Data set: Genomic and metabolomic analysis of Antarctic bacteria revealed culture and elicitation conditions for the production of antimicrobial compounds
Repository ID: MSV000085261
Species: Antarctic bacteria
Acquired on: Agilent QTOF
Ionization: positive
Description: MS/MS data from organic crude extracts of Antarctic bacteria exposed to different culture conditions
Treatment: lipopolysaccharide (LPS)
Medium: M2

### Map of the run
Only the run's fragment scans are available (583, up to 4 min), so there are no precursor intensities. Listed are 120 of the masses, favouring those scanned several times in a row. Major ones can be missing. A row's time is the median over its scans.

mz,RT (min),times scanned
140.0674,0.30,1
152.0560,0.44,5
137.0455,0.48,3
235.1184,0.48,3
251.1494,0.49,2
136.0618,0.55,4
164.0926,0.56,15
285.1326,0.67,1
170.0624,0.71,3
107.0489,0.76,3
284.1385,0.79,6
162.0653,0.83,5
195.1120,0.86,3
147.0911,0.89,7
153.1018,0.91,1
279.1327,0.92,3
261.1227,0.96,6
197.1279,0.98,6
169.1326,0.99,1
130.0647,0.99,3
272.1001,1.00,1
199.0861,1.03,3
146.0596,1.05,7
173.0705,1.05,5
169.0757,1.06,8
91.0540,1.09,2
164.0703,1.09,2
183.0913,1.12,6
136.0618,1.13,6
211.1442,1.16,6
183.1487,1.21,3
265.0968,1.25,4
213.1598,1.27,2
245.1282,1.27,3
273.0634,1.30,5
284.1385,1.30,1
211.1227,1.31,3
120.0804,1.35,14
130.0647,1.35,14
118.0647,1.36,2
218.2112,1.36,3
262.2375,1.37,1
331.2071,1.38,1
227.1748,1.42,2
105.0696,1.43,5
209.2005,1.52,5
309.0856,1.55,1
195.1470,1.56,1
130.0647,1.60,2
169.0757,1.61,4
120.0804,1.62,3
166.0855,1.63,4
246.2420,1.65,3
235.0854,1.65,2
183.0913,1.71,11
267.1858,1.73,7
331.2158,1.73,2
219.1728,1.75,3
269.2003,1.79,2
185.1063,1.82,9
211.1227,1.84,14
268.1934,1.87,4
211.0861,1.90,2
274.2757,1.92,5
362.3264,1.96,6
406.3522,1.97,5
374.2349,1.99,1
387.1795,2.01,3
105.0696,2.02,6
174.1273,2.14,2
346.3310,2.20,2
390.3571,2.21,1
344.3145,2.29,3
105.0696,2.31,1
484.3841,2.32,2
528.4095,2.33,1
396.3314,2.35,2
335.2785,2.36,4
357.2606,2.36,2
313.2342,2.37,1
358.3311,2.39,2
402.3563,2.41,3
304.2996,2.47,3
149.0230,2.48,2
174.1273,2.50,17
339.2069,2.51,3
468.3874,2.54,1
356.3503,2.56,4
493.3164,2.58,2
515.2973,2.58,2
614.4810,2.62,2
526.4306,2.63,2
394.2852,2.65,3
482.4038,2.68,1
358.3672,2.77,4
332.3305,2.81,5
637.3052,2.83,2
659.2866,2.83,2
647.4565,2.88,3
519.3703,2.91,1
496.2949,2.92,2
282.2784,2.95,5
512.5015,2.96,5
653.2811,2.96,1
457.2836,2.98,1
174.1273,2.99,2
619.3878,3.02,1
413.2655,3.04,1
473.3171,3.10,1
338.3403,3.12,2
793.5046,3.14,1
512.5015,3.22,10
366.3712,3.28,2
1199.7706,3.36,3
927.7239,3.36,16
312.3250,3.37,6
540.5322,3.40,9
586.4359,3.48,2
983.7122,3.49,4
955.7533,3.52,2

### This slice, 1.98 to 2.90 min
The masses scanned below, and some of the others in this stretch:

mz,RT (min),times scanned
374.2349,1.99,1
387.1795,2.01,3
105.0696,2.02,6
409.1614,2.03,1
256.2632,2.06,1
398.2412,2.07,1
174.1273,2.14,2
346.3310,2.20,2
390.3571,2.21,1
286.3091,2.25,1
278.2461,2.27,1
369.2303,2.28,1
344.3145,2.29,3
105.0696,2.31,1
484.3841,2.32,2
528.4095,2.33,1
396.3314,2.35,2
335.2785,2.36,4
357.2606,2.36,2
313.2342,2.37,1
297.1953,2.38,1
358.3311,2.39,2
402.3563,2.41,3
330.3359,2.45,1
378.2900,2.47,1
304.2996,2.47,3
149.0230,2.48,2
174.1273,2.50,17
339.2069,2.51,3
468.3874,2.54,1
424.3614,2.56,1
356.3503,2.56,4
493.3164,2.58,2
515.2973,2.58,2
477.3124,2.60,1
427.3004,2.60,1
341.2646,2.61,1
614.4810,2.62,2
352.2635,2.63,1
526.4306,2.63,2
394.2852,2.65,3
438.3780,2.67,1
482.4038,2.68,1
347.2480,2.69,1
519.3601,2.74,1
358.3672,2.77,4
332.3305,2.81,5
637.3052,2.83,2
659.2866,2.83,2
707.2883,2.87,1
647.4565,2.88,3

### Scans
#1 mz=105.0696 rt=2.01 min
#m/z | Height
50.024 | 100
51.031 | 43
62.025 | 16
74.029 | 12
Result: Ion formula probably C8H9+. Much of the strong signal is not assigned to this ion.

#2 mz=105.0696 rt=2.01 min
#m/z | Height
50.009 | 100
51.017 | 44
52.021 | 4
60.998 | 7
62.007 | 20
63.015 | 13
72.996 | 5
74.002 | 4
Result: Composition C8H9+; not identified further. Much of the strong signal is not assigned to this ion.

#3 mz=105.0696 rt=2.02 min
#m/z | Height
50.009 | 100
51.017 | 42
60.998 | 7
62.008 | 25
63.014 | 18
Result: Composition C8H9+; not identified further. Much of the strong signal is not assigned to this ion.

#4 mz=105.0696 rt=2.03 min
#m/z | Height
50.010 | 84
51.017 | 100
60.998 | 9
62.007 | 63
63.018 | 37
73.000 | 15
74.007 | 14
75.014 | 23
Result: Composition C8H9+; not identified further. Much of the strong signal is not assigned to this ion.

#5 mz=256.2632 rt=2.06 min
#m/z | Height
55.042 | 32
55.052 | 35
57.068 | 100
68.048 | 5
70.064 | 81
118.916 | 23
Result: Ion C16H34NO+, likely [M+H]+ of C16H33NO; structure open. Estimated probability 0.74.
Peak assignments:
57.068 C4H9+
68.048 C4H6N+
70.064 C4H8N+

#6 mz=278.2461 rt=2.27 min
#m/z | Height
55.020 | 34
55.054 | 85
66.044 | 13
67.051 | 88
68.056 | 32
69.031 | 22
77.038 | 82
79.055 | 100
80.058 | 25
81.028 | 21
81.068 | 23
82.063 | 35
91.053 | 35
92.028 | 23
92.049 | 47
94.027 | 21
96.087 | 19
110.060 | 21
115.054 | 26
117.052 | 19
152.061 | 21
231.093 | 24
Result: Small ions: 79.055 C6H7+, 55.054 C4H7+. Formula: undetermined. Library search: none.

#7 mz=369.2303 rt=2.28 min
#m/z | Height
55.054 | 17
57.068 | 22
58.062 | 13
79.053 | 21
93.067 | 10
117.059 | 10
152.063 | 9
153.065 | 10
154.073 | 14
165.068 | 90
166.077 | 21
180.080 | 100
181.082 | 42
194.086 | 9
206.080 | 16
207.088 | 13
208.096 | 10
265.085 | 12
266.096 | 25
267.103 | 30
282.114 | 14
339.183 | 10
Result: Small ions: 57.068 C4H9+, 55.054 C4H7+. Formula: undetermined. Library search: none.

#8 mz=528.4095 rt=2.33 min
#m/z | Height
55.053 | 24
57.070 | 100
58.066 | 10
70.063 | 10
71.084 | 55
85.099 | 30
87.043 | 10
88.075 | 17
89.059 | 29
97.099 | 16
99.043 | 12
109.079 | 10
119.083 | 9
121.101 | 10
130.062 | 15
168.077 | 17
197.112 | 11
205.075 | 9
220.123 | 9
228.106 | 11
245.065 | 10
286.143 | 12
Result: Ion formula probably C26H58NO9+. Estimated probability 0.58.
Chance of each structure for C26H54O9 [M+NH4]+:
CCCCCCCCCCOCCOCCOCCOCCOCCOCCOCCOCCO 38%
not listed 62%
Peak assignments:
55.053 C4H7+
57.070 C4H9+
71.084 C5H11+
85.099 C6H13+
87.043 C4H7O2+
89.059 C4H9O2+
99.043 C5H7O2+
121.101 C9H13+
228.106 C7H18NO7+

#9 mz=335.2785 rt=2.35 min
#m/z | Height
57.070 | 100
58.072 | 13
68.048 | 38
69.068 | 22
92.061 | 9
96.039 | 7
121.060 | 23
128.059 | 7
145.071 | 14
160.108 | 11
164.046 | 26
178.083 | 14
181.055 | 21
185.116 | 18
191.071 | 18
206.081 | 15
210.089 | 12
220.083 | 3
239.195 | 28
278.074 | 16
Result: Composition C18H39O5+; not identified further. A better scan would help confirm this. Much of the strong signal is not assigned to this ion.

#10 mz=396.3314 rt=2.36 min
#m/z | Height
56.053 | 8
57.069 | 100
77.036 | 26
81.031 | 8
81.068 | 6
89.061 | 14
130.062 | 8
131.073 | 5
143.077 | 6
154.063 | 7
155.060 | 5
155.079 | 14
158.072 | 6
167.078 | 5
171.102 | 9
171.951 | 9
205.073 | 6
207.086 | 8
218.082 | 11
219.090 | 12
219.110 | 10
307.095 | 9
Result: Ion C20H46NO6+, likely [M+NH4]+ of C20H42O6; structure open. A better scan would help confirm this. Estimated probability 0.71.
Peak assignments:
57.069 C4H9+
81.068 C6H9+
89.061 C4H9O2+
171.102 C9H15O3+

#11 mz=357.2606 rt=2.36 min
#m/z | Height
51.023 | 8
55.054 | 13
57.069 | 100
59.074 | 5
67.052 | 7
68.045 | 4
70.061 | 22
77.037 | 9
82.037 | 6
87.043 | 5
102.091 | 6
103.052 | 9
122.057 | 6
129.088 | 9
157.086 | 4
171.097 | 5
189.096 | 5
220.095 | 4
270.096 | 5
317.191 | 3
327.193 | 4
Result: Composition C20H37O5+; not identified further. A better scan would help confirm this. Estimated probability 0.95.
Chance of each structure for C20H36O5 [M+H]+:
13,14-dihydro Prostaglandin E1, CCCCCC(O)CCC1C(O)CC(=O)C1CCCCCCC(=O)O 13%
not listed 87%
Peak assignments:
51.023 C4H3+
55.054 C4H7+
57.069 C4H9+
77.037 C6H5+
87.043 C4H7O2+

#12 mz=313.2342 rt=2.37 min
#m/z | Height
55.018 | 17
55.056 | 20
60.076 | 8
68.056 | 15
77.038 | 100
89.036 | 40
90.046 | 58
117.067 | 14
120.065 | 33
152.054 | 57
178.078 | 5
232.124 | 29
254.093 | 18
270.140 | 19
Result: Ion formula probably C18H33O4+. A better scan would help confirm this. Much of the strong signal is not assigned to this ion.

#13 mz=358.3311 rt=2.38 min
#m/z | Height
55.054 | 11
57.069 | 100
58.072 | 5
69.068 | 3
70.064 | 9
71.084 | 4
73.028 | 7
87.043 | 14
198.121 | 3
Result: Ion formula probably C21H44NO3+. Estimated probability 0.83.
Peak assignments:
55.054 C4H7+
57.069 C4H9+
70.064 C4H8N+
73.028 C3H5O2+
87.043 C4H7O2+

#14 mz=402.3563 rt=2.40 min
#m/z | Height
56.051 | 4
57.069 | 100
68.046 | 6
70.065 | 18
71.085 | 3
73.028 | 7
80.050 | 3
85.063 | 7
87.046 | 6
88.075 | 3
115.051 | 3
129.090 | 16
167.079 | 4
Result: Ion formula probably C23H48NO4+. Estimated probability 0.57.
Peak assignments:
57.069 C4H9+
70.065 C4H8N+
73.028 C3H5O2+
129.090 C7H13O2+

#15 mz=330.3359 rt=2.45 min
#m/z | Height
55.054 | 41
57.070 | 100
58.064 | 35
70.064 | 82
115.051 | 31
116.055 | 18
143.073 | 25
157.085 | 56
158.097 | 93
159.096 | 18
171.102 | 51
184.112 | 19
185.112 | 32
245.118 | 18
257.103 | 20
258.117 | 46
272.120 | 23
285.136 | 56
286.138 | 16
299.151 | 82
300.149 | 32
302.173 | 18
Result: Ion formula probably C20H44NO2+. Much of the strong signal is not assigned to this ion.

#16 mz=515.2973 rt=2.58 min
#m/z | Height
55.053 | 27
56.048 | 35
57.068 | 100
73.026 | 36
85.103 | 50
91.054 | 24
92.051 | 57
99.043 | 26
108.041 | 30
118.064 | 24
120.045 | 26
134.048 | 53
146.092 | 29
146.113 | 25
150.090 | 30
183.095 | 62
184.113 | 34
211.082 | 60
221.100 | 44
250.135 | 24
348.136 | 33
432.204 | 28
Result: Small ions: 57.068 C4H9+, 55.053 C4H7+. Formula: undetermined. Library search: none.

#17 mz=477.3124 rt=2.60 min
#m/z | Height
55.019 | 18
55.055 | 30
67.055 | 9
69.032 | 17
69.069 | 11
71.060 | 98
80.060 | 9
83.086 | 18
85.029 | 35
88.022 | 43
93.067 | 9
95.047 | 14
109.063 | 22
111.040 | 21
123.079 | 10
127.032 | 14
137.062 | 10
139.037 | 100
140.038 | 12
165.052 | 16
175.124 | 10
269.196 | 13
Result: Small ions: 85.029 C4H5O2+, 83.086 C6H11+, 71.060 C3H7N2+, 69.069 C5H9+, 67.055 C5H7+, 55.055 C4H7+, 55.019 C3H3O+. Formula: undetermined. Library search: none.

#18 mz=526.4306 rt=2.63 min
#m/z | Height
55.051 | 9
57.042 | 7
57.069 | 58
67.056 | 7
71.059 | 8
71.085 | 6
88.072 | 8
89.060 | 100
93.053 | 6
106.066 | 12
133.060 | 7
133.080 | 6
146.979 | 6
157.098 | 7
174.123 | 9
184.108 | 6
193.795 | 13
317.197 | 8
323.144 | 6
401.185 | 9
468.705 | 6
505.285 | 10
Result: Ion formula probably C27H60NO8+. A better scan would help confirm this. Estimated probability 0.73.
Chance of each structure for C27H56O8 [M+NH4]+:
CCCCCCCCCCCCCOCCOCCOCCOCCOCCOCCOCCO 30%
CC(C)CCCCCCCCCCOCCOCCOCCOCCOCCOCCOCCO 5%
not listed 65%
Peak assignments:
57.069 C4H9+
71.085 C5H11+
93.053 C3H9O3+

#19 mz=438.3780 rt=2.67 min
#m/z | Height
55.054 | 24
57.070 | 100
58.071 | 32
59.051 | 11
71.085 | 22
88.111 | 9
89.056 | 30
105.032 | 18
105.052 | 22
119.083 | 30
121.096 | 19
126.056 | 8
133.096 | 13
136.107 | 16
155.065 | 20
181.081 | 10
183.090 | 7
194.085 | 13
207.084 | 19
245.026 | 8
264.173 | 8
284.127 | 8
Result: Composition C23H52NO6+; not identified further. A better scan would help confirm this. Much of the strong signal is not assigned to this ion.

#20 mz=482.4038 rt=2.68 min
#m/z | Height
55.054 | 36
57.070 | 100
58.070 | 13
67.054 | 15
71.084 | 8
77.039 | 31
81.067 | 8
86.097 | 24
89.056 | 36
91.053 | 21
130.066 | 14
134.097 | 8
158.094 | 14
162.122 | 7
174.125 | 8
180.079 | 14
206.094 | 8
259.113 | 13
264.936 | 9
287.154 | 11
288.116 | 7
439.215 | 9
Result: Composition C25H56NO7+; not identified further. Estimated probability 0.92. Class: Organooxygen compounds. A better scan would help confirm this.
Peak assignments:
55.054 C4H7+
57.070 C4H9+
67.054 C5H7+
71.084 C5H11+
77.039 C6H5+
91.053 C7H7+

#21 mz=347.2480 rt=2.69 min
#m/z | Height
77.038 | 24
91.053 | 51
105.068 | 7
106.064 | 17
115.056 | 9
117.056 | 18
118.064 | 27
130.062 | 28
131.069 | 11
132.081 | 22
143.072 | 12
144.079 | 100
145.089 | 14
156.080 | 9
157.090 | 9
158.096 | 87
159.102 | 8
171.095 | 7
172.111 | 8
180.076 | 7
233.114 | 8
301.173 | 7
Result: Ion formula probably C24H31N2+. Estimated probability 0.57.
Chance of each structure for C24H30N2 [M+H]+:
CC1=CC(C)(C)Nc2ccc(C3(C)CC(C)(C)Nc4ccccc43)cc21 16%
not listed 84%
Peak assignments:
77.038 C6H5+
91.053 C7H7+
105.068 C8H9+
106.064 C7H8N+
118.064 C8H8N+
132.081 C9H10N+
144.079 C10H10N+
156.080 C11H10N+
158.096 C11H12N+
172.111 C12H14N+

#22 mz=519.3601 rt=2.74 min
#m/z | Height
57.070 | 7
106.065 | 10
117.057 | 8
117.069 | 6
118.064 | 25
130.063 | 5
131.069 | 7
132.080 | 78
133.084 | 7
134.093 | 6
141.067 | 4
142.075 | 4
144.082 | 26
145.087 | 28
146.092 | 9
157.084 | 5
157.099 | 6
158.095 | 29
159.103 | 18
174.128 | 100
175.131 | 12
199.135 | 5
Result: Small ions: 174.128 C12H16N+, 106.065 C7H8N+, 57.070 C4H9+. Formula: undetermined. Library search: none.

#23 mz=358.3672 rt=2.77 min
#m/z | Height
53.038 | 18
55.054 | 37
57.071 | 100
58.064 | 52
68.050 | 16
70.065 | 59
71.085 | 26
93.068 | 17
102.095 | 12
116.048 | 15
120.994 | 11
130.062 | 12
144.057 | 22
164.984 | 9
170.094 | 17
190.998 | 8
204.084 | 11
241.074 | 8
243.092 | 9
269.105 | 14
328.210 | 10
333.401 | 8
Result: Ion formula probably C22H48NO2+. Estimated probability 0.84.
Chance of each structure:
3-[hexadecyl(3-hydroxypropyl)amino]propan-1-ol, CCCCCCCCCCCCCCCCN(CCCO)CCCO as [M+H]+ 6%
behenic-acid, CCCCCCCCCCCCCCCCCCCCCC(=O)O as [M+NH4]+ 4%
not listed 90%
Peak assignments:
53.038 C4H5+
55.054 C4H7+
57.071 C4H9+
58.064 C3H8N+
68.050 C4H6N+
70.065 C4H8N+
71.085 C5H11+

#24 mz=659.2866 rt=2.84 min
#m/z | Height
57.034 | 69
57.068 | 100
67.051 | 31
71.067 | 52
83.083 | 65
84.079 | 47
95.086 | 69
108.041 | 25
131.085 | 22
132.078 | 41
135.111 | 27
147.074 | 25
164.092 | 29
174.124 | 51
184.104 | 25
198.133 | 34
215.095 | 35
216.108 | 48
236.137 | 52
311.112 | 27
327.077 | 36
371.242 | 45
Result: Small ions: 135.111 C5H15N2O2+, 131.085 C10H11+, 95.086 C7H11+, 57.068 C4H9+, 57.034 C3H5O+. Formula: undetermined. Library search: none.

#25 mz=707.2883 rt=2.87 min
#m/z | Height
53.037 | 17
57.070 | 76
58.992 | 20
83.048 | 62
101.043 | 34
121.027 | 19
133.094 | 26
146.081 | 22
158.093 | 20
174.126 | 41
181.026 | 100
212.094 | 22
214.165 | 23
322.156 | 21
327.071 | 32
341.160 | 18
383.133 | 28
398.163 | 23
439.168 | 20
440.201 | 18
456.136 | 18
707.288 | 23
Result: Small ions: 57.070 C4H9+. Formula: undetermined. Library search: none.

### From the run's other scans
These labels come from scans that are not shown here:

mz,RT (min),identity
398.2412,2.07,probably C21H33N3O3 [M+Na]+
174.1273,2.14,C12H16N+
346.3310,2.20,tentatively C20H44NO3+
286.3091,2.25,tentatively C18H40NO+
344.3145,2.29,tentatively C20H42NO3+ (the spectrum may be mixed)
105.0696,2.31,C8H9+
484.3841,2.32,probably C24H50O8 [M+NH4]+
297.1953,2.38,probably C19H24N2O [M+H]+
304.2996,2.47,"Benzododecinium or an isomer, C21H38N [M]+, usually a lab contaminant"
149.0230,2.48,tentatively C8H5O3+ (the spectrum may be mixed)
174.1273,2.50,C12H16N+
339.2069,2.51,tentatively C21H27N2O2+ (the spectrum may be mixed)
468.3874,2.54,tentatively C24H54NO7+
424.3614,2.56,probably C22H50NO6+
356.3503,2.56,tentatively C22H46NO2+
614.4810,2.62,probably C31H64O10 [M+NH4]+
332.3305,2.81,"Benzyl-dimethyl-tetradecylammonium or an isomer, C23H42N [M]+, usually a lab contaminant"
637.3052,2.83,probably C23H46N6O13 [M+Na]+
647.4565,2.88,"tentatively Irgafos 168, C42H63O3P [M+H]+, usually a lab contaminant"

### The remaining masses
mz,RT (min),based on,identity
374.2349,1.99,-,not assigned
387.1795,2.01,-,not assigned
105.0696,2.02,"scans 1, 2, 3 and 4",tentatively C8H9+ (the spectrum may be mixed)
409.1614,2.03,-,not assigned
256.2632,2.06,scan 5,probably C16H33NO [M+H]+
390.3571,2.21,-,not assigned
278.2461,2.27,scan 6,not assigned
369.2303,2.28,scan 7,not assigned
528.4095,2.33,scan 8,tentatively C26H58NO9+
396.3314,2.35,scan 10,probably C20H42O6 [M+NH4]+
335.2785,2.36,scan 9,probably C18H39O5+ (the spectrum may be mixed)
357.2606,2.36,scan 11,probably C20H37O5+
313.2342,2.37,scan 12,tentatively C18H33O4+ (the spectrum may be mixed)
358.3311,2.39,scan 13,tentatively C21H44NO3+
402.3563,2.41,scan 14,tentatively C23H48NO4+
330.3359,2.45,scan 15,tentatively C20H44NO2+ (the spectrum may be mixed)
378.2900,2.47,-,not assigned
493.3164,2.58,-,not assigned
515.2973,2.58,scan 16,not assigned
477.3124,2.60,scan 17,not assigned
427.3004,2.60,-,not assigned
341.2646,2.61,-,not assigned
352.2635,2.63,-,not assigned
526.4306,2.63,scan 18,tentatively C27H60NO8+
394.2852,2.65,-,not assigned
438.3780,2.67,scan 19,probably C23H52NO6+ (the spectrum may be mixed)
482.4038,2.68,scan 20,probably C25H56NO7+
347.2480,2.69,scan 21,tentatively C24H31N2+
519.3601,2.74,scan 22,not assigned
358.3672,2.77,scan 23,tentatively C22H48NO2+
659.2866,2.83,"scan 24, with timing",probably [M+2Na-H]+ of the molecule that gives 637.3052 (C23H46N6O13)
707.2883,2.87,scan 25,not assigned

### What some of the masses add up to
- At 2.83 min, 2 masses probably come from one molecule, C23H46N6O13: 637.3052 [M+Na]+ and 659.2866 [M+2Na-H]+.